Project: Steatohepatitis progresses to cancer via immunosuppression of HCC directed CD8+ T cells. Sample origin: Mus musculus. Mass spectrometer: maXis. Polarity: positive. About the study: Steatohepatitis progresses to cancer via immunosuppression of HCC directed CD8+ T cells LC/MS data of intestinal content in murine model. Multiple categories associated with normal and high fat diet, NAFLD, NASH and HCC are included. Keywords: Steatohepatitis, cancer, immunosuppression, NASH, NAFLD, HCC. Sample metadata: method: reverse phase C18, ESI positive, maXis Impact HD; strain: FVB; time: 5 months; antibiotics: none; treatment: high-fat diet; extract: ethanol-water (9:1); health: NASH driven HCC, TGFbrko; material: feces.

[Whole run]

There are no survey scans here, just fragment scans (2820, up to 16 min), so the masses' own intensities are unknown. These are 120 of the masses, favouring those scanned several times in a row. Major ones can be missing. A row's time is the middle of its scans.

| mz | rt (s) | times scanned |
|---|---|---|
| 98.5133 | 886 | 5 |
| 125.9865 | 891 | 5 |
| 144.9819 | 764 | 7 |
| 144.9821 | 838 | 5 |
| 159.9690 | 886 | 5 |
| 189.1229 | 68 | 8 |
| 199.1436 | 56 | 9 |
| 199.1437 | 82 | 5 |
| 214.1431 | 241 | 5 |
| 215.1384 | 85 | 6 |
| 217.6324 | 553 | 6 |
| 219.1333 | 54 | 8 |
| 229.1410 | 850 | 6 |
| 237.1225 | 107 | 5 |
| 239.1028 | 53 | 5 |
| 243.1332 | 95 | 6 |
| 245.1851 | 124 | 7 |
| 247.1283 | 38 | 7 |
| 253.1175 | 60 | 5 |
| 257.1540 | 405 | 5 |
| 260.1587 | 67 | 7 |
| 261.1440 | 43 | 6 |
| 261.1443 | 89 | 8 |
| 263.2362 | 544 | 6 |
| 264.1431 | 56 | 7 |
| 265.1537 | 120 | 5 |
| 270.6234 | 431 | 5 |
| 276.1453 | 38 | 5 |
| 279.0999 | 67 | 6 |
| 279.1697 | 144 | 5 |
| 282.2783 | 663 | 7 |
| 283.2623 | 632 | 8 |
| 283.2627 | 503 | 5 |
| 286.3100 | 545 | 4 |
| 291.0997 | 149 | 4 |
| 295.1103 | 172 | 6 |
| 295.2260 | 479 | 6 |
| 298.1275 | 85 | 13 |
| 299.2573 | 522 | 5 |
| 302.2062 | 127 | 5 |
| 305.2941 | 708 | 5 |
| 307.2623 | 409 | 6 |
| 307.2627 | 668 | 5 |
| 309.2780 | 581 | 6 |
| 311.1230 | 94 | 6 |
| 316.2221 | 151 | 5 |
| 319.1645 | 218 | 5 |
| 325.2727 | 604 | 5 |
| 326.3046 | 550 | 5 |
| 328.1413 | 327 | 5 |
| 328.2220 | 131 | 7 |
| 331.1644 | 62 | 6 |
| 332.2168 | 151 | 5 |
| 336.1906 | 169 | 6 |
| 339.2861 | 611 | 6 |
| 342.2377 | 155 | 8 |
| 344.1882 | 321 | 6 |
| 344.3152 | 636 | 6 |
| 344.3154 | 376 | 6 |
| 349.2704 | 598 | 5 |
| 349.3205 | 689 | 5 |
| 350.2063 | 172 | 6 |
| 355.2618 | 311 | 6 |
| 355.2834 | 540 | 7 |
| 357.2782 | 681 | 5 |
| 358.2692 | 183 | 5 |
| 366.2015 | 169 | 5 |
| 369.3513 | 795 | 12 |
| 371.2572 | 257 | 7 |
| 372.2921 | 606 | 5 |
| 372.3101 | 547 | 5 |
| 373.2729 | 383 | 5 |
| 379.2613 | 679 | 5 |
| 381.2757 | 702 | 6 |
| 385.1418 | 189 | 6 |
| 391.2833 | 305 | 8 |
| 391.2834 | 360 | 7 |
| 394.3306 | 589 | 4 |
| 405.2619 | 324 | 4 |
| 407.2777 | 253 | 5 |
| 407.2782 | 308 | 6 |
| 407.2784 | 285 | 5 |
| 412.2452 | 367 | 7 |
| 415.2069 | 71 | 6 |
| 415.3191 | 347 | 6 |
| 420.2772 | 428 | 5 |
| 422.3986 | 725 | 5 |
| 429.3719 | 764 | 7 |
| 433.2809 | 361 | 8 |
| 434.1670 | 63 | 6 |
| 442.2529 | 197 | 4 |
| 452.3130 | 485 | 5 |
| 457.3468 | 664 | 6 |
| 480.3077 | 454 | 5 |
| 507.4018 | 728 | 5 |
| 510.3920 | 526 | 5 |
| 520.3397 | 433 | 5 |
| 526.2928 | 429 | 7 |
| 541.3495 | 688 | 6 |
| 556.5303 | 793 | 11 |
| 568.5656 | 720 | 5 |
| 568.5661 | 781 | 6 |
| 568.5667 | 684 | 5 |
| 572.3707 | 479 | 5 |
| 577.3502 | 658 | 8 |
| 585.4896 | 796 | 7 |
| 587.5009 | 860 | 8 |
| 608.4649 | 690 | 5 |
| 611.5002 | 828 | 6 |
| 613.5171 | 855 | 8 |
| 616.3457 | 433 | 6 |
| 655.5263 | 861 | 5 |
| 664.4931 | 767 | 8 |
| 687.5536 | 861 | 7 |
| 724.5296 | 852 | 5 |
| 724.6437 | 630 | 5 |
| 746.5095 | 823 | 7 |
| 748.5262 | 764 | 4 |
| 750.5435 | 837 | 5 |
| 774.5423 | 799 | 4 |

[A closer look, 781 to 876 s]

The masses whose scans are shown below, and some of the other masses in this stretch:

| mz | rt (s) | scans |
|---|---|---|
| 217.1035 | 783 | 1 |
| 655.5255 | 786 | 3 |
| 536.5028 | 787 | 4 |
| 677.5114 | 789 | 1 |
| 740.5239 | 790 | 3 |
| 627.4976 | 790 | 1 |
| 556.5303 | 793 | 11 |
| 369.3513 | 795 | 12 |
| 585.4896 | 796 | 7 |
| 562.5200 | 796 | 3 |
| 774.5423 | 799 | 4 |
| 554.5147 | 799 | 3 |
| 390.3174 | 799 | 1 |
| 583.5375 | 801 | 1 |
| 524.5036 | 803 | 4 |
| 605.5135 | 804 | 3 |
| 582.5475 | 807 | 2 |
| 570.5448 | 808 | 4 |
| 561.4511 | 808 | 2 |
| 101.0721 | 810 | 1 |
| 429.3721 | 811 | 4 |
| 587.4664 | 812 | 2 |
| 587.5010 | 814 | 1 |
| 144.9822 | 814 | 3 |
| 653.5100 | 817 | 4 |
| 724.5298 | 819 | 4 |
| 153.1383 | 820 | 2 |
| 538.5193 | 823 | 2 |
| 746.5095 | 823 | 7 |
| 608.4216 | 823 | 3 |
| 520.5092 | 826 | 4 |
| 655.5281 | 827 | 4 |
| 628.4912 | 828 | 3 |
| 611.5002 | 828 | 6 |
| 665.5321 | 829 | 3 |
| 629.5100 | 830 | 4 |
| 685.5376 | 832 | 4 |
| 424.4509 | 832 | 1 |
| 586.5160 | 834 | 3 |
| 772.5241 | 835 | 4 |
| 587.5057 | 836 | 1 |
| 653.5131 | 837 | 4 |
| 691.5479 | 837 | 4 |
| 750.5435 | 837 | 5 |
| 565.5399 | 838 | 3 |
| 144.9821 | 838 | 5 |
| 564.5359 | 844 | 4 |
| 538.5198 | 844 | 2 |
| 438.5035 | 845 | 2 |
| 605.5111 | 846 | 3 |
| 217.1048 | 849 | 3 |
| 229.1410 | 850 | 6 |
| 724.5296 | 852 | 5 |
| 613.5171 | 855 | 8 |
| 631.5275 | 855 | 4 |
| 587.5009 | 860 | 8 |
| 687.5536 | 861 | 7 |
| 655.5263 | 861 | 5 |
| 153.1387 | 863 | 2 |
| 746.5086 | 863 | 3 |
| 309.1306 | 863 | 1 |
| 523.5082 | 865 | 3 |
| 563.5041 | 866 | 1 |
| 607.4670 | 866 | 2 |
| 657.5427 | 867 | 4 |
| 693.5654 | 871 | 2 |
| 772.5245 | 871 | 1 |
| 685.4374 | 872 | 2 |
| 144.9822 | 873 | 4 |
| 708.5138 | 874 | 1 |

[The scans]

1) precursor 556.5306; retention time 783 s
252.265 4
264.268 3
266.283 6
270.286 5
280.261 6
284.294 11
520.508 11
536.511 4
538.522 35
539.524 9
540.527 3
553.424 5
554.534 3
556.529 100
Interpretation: A weak lead: Cer 34:0;O3, C34H69NO4, [M+H]+.

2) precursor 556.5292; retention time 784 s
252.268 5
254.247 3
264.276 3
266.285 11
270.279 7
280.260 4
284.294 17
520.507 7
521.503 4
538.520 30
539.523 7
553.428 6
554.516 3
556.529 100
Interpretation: Ion C34H70NO4+, likely [M+H]+ of C34H69NO4; structure open. (p = 0.88). Likely class: Sphingolipids.
Peaks: m/z 556.529 precursor; m/z 538.520 C34H68NO3+; m/z 520.507 C34H66NO2+; m/z 284.294 C18H38NO+; m/z 270.279 C17H36NO+; m/z 266.285 C18H36N+; m/z 254.247 C16H32NO+

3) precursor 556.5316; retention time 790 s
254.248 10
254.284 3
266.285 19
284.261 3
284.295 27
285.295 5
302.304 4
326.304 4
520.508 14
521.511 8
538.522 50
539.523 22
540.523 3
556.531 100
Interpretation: Probably Cer 34:0;O3, C34H69NO4, as [M+H]+. (p = 0.86).
Peaks: m/z 556.531 precursor; m/z 538.522 C34H68NO3+; m/z 520.508 C34H66NO2+; m/z 326.304 C20H40NO2+; m/z 284.295 C18H38NO+; m/z 266.285 C18H36N+; m/z 254.284 C17H36N+; m/z 254.248 C16H32NO+

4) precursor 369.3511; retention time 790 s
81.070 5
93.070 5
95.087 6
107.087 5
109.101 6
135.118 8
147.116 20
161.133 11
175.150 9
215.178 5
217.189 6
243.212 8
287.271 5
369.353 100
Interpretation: The ion is C27H45+. A better scan would help confirm this.

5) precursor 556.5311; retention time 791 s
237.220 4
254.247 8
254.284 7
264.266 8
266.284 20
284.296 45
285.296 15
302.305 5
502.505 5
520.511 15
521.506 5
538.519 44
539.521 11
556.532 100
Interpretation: A weak lead: Cer 34:0;O3, C34H69NO4, [M+H]+. A better scan would help confirm this. (p = 0.54).
Peaks: m/z 556.532 precursor; m/z 538.519 C34H68NO3+; m/z 520.511 C34H66NO2+; m/z 302.305 C18H40NO2+; m/z 284.296 C18H38NO+; m/z 266.284 C18H36N+; m/z 254.284 C17H36N+

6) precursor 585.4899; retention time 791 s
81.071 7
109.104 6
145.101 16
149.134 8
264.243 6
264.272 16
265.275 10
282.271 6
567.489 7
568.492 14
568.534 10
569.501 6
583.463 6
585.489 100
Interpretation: Best ion formula, uncertain: C38H65O4+. A better scan would help confirm this.

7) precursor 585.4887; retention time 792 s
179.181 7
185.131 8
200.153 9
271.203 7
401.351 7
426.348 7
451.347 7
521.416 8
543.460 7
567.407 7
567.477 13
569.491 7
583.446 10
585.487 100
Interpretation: Best ion formula, uncertain: C38H65O4+. A better scan would help confirm this.

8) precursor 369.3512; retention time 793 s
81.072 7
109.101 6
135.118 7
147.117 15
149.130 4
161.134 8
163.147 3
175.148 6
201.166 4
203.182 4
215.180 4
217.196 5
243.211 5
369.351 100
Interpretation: Tentatively 5-beta-cholestan-3-beta,6-beta-diol, CC(C)CCCC(C)C1CCC2C3CC(O)C4CC(O)CCC4(C)C3CCC12C or a related isomer (C27H48O2, [M+H-2H2O]+). (p = 0.67). Likely class: Steroids and steroid derivatives.
Peaks: m/z 369.351 precursor; m/z 243.211 C18H27+; m/z 217.196 C16H25+; m/z 215.180 C16H23+; m/z 175.148 C13H19+; m/z 161.134 C12H17+; m/z 147.117 C11H15+; m/z 135.118 C10H15+; m/z 109.101 C8H13+

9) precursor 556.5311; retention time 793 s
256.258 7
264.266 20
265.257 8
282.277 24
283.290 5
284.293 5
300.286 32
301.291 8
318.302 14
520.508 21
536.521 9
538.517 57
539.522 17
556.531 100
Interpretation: The ion is C34H70NO4+. A better scan would help confirm this.

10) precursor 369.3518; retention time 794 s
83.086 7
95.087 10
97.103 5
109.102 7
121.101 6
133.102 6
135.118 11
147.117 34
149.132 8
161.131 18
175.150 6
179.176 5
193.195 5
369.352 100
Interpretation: [M+H-H2O]+ of C27H46O; probably Cholesterol, CC(C)CCCC(C)C1CCC2C3CC=C4CC(O)CCC4(C)C3CCC12C or a near isomer. A better scan would help confirm this. (p = 0.77).
Chance of each structure: Cholesterol, CC(C)CCCC(C)C1CCC2C3CC=C4CC(O)CCC4(C)C3CCC12C as [M+H-H2O]+ (0.24); CCCCCCC(C)C1CCC2C3CC=C4CC(O)CCC4(C)C3CCC12C as [M+H-H2O]+ (0.08); CC(C)=CCCC(C)C1CCC2C3CC=C4CCCCC4(C)C3CCC12C as [M+H]+ (0.06); 5-beta-cholestan-3-beta,6-beta-diol, CC(C)CCCC(C)C1CCC2C3CC(O)C4CC(O)CCC4(C)C3CCC12C as [M+H-2H2O]+ (0.05); CC(CCC(C)(C)C)C1CCC2C3CC=C4CC(O)CCC4(C)C3CCC12C as [M+H-H2O]+ (0.04); other (0.53)
Peaks: m/z 369.352 precursor; m/z 193.195 C14H25+; m/z 149.132 C11H17+; m/z 147.117 C11H15+; m/z 133.102 C10H13+; m/z 121.101 C9H13+; m/z 109.102 C8H13+; m/z 83.086 C6H11+

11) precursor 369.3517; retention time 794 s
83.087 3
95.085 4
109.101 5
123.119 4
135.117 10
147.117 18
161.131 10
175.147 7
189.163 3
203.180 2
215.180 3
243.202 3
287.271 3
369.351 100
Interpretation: The ion is C27H45+. A better scan would help confirm this.

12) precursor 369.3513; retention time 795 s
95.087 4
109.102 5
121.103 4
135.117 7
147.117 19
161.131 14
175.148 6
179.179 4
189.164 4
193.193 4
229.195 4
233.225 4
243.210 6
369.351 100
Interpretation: Tentatively Cholesterol, CC(C)CCCC(C)C1CCC2C3CC=C4CC(O)CCC4(C)C3CCC12C (C27H46O, [M+H-H2O]+). (p = 0.60). Likely class: Steroids and steroid derivatives.
Chance of each structure for C27H46O [M+H-H2O]+: Cholesterol, CC(C)CCCC(C)C1CCC2C3CC=C4CC(O)CCC4(C)C3CCC12C (0.60); other (0.40)
Peaks: m/z 369.351 precursor; m/z 243.210 C18H27+; m/z 229.195 C17H25+; m/z 189.164 C14H21+; m/z 179.179 C13H23+; m/z 175.148 C13H19+; m/z 147.117 C11H15+; m/z 135.117 C10H15+; m/z 109.102 C8H13+

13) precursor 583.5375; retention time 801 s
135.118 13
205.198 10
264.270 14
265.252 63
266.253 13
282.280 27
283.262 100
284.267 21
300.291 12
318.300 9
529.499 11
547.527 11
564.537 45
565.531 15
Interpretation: Precursor loses H2O to 565.531. By mass alone: 135.118 C10H15+. No formula scored well. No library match.

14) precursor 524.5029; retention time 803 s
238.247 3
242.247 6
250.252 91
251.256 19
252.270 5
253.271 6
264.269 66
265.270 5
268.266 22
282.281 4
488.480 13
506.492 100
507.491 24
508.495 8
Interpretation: Fragments are those of a ceramide. Mass fits Cer 33:1;O2, C33H65NO3, as [M+H]+.
Peaks: m/z 506.492 C33H64NO2+; m/z 264.269 C18H34N+; m/z 252.270 C17H34N+

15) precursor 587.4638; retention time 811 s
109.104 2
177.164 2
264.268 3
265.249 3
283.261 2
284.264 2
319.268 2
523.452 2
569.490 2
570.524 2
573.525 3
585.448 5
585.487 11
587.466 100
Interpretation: Precursor loses CH2O2 + H2O to 523.452. No formula scored well. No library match.

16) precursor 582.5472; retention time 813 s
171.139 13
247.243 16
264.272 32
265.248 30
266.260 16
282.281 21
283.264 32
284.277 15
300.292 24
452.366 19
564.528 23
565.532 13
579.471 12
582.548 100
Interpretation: The ion is C36H72NO4+. A better scan would help confirm this.

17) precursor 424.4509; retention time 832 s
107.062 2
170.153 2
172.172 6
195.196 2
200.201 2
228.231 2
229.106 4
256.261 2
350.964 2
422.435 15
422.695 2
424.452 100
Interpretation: Best ion formula, uncertain: C28H58NO+.

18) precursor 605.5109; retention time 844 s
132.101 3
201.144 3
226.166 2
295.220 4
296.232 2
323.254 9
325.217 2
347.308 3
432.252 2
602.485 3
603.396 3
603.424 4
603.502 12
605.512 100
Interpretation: No formula scored well. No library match.

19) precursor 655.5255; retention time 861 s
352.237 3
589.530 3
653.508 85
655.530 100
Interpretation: Best ion formula, uncertain: C40H72NaO5+. A better scan would help confirm this.

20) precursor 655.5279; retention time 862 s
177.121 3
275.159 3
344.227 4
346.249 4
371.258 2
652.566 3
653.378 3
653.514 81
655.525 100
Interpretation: Best ion formula, uncertain: C40H72NaO5+. A better scan would help confirm this.

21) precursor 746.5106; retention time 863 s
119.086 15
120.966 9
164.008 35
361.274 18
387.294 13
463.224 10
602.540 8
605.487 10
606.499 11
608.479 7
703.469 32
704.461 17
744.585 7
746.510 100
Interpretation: Best ion formula, uncertain: C41H74NNaO7P+. (p = 0.73). Likely class: Glycerophospholipids. A better scan would help confirm this.
Peaks: m/z 746.510 precursor; m/z 704.461 C38H68NNaO7P+; m/z 703.469 C39H69NaO7P+; m/z 606.499 C35H70NNaO3P+; m/z 463.224 C23H37NaO6P+; m/z 387.294 C28H37N+•; m/z 361.274 C23H37O3+; m/z 164.008 C2H8NNaO4P+; m/z 119.086 C9H11+

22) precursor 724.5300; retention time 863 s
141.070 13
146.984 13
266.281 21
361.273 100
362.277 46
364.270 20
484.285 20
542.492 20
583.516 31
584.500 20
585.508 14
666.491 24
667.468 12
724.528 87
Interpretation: A weak lead: PE O-36:5, C41H74NO7P, [M+H]+. A better scan would help confirm this. (p = 0.66).
Peaks: m/z 724.528 precursor; m/z 667.468 C38H68O7P+; m/z 484.285 C25H43NO6P+; m/z 361.273 C23H37O3+; m/z 146.984 C4H4O4P+; m/z 141.070 C11H9+

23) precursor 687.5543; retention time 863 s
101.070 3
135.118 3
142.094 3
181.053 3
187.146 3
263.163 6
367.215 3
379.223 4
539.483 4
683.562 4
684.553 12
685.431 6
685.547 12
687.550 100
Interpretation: By mass alone: 135.118 C10H15+. No formula scored well. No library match.

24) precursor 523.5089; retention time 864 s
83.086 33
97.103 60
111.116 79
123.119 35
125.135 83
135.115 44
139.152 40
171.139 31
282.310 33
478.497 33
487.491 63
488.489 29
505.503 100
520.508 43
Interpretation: Best ion formula, uncertain: C34H67O3+. A better scan would help confirm this.

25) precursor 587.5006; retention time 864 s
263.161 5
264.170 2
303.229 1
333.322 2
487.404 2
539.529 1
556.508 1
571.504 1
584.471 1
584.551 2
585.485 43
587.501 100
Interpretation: Best ion formula, uncertain: C38H67O4+. A better scan would help confirm this.

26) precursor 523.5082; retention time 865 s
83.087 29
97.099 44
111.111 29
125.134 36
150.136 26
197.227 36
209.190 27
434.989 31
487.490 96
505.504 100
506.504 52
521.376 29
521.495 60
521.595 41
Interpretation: Best ion formula, uncertain: C34H67O3+.

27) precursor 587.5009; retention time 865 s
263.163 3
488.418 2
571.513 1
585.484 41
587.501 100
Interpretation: Best ion formula, uncertain: C38H67O4+. A better scan would help confirm this.

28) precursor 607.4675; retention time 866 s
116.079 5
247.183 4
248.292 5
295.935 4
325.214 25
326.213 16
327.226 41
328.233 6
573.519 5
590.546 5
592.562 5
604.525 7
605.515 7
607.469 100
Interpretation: Best ion formula, uncertain: C38H64NaO4+.

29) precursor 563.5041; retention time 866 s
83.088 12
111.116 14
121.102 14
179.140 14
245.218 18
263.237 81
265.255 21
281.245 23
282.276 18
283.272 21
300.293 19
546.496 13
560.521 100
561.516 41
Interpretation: By mass alone: 121.102 C9H13+, 111.116 C8H15+. No formula scored well. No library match.

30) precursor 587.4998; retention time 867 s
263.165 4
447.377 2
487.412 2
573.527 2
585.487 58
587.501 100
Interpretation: Candidate ion formulas, none certain: C33H67N2O6+ 0.10. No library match.

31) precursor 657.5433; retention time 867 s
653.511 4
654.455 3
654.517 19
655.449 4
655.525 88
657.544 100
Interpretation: Best ion formula, uncertain: C40H74NaO5+. A better scan would help confirm this.

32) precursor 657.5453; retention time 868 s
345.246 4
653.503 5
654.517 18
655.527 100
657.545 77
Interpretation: Best ion formula, uncertain: C40H74NaO5+. A better scan would help confirm this.

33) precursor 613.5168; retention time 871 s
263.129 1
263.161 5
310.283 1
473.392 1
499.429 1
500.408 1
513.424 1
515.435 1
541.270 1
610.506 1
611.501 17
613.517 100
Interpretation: Best ion formula, uncertain: C40H69O4+. A better scan would help confirm this.

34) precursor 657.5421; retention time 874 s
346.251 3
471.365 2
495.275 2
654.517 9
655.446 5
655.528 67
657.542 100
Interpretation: Best ion formula, uncertain: C40H74NaO5+. A better scan would help confirm this.

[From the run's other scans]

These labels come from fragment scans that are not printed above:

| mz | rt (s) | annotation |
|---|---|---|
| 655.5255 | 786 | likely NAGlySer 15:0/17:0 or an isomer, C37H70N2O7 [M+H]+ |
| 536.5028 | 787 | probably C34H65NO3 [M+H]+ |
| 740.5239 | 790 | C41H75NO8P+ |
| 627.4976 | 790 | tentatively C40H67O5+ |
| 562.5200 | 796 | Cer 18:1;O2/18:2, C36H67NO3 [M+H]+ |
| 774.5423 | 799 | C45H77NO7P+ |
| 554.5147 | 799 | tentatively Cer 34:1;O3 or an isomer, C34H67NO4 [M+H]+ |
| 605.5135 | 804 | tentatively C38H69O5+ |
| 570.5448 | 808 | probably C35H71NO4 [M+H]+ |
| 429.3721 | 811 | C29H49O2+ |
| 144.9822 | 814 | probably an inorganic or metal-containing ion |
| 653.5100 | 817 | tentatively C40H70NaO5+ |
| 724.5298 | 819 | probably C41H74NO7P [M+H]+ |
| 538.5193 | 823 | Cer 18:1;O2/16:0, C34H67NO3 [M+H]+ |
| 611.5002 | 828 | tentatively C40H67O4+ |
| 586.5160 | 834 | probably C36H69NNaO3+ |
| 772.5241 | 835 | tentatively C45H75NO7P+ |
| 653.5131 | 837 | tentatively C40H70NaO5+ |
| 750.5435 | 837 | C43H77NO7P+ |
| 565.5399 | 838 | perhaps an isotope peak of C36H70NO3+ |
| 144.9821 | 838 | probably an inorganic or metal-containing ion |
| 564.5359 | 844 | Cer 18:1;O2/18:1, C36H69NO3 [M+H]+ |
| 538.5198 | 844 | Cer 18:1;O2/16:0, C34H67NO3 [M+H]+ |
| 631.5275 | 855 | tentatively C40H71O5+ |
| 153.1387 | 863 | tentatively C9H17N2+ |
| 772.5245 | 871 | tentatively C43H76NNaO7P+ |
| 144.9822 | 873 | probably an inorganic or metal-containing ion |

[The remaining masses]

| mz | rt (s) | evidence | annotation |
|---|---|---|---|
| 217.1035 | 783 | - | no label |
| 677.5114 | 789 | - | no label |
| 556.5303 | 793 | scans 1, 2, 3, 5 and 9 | likely Cer 34:0;O3, C34H69NO4 [M+H]+ |
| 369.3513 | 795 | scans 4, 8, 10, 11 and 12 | likely Cholesterol or an isomer, C27H46O [M+H-H2O]+ |
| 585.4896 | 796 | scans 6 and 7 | tentatively C38H65O4+ |
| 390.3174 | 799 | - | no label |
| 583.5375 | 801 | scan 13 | no label |
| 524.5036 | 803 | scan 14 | Cer 33:1;O2, C33H65NO3 [M+H]+ |
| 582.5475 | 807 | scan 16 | probably C36H72NO4+ |
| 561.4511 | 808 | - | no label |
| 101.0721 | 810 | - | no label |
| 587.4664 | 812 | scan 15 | no label |
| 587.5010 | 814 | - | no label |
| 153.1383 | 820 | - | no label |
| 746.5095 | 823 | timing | probably [M+Na]+ of the molecule that gives 724.5298 (C41H74NO7P) |
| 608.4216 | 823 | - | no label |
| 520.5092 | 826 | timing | probably [M+H-H2O]+ of the molecule that gives 538.5193 (Cer 18:1;O2/16:0) |
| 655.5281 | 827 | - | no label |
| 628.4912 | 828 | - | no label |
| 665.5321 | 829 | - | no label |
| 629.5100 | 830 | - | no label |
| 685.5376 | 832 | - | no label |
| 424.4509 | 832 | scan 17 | tentatively C28H58NO+ |
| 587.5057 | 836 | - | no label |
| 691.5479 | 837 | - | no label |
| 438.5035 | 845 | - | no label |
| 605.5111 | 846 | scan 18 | no label |
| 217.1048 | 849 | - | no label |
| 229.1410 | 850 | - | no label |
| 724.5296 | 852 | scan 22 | tentatively PE O-36:5, C41H74NO7P [M+H]+ |
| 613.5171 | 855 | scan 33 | tentatively C40H69O4+ |
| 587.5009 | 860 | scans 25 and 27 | tentatively C38H67O4+ |
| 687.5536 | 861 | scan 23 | no label |
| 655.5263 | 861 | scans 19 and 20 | tentatively C40H72NaO5+ |
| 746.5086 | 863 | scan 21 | tentatively C41H74NNaO7P+ |
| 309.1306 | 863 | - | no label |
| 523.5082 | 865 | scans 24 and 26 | tentatively C34H67O3+ |
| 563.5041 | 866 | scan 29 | no label |
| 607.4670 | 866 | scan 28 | tentatively C38H64NaO4+ |
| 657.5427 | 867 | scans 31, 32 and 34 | tentatively C40H74NaO5+ |
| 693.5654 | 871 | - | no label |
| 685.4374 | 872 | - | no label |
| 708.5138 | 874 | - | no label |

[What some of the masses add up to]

- At 819 s, 2 masses probably come from one molecule, C41H74NO7P: 724.5298 [M+H]+ and 746.5095 [M+Na]+.
- At 823 s, 2 masses probably come from one molecule, Cer 18:1;O2/16:0 (C34H67NO3): 538.5193 [M+H]+ and 520.5092 [M+H-H2O]+.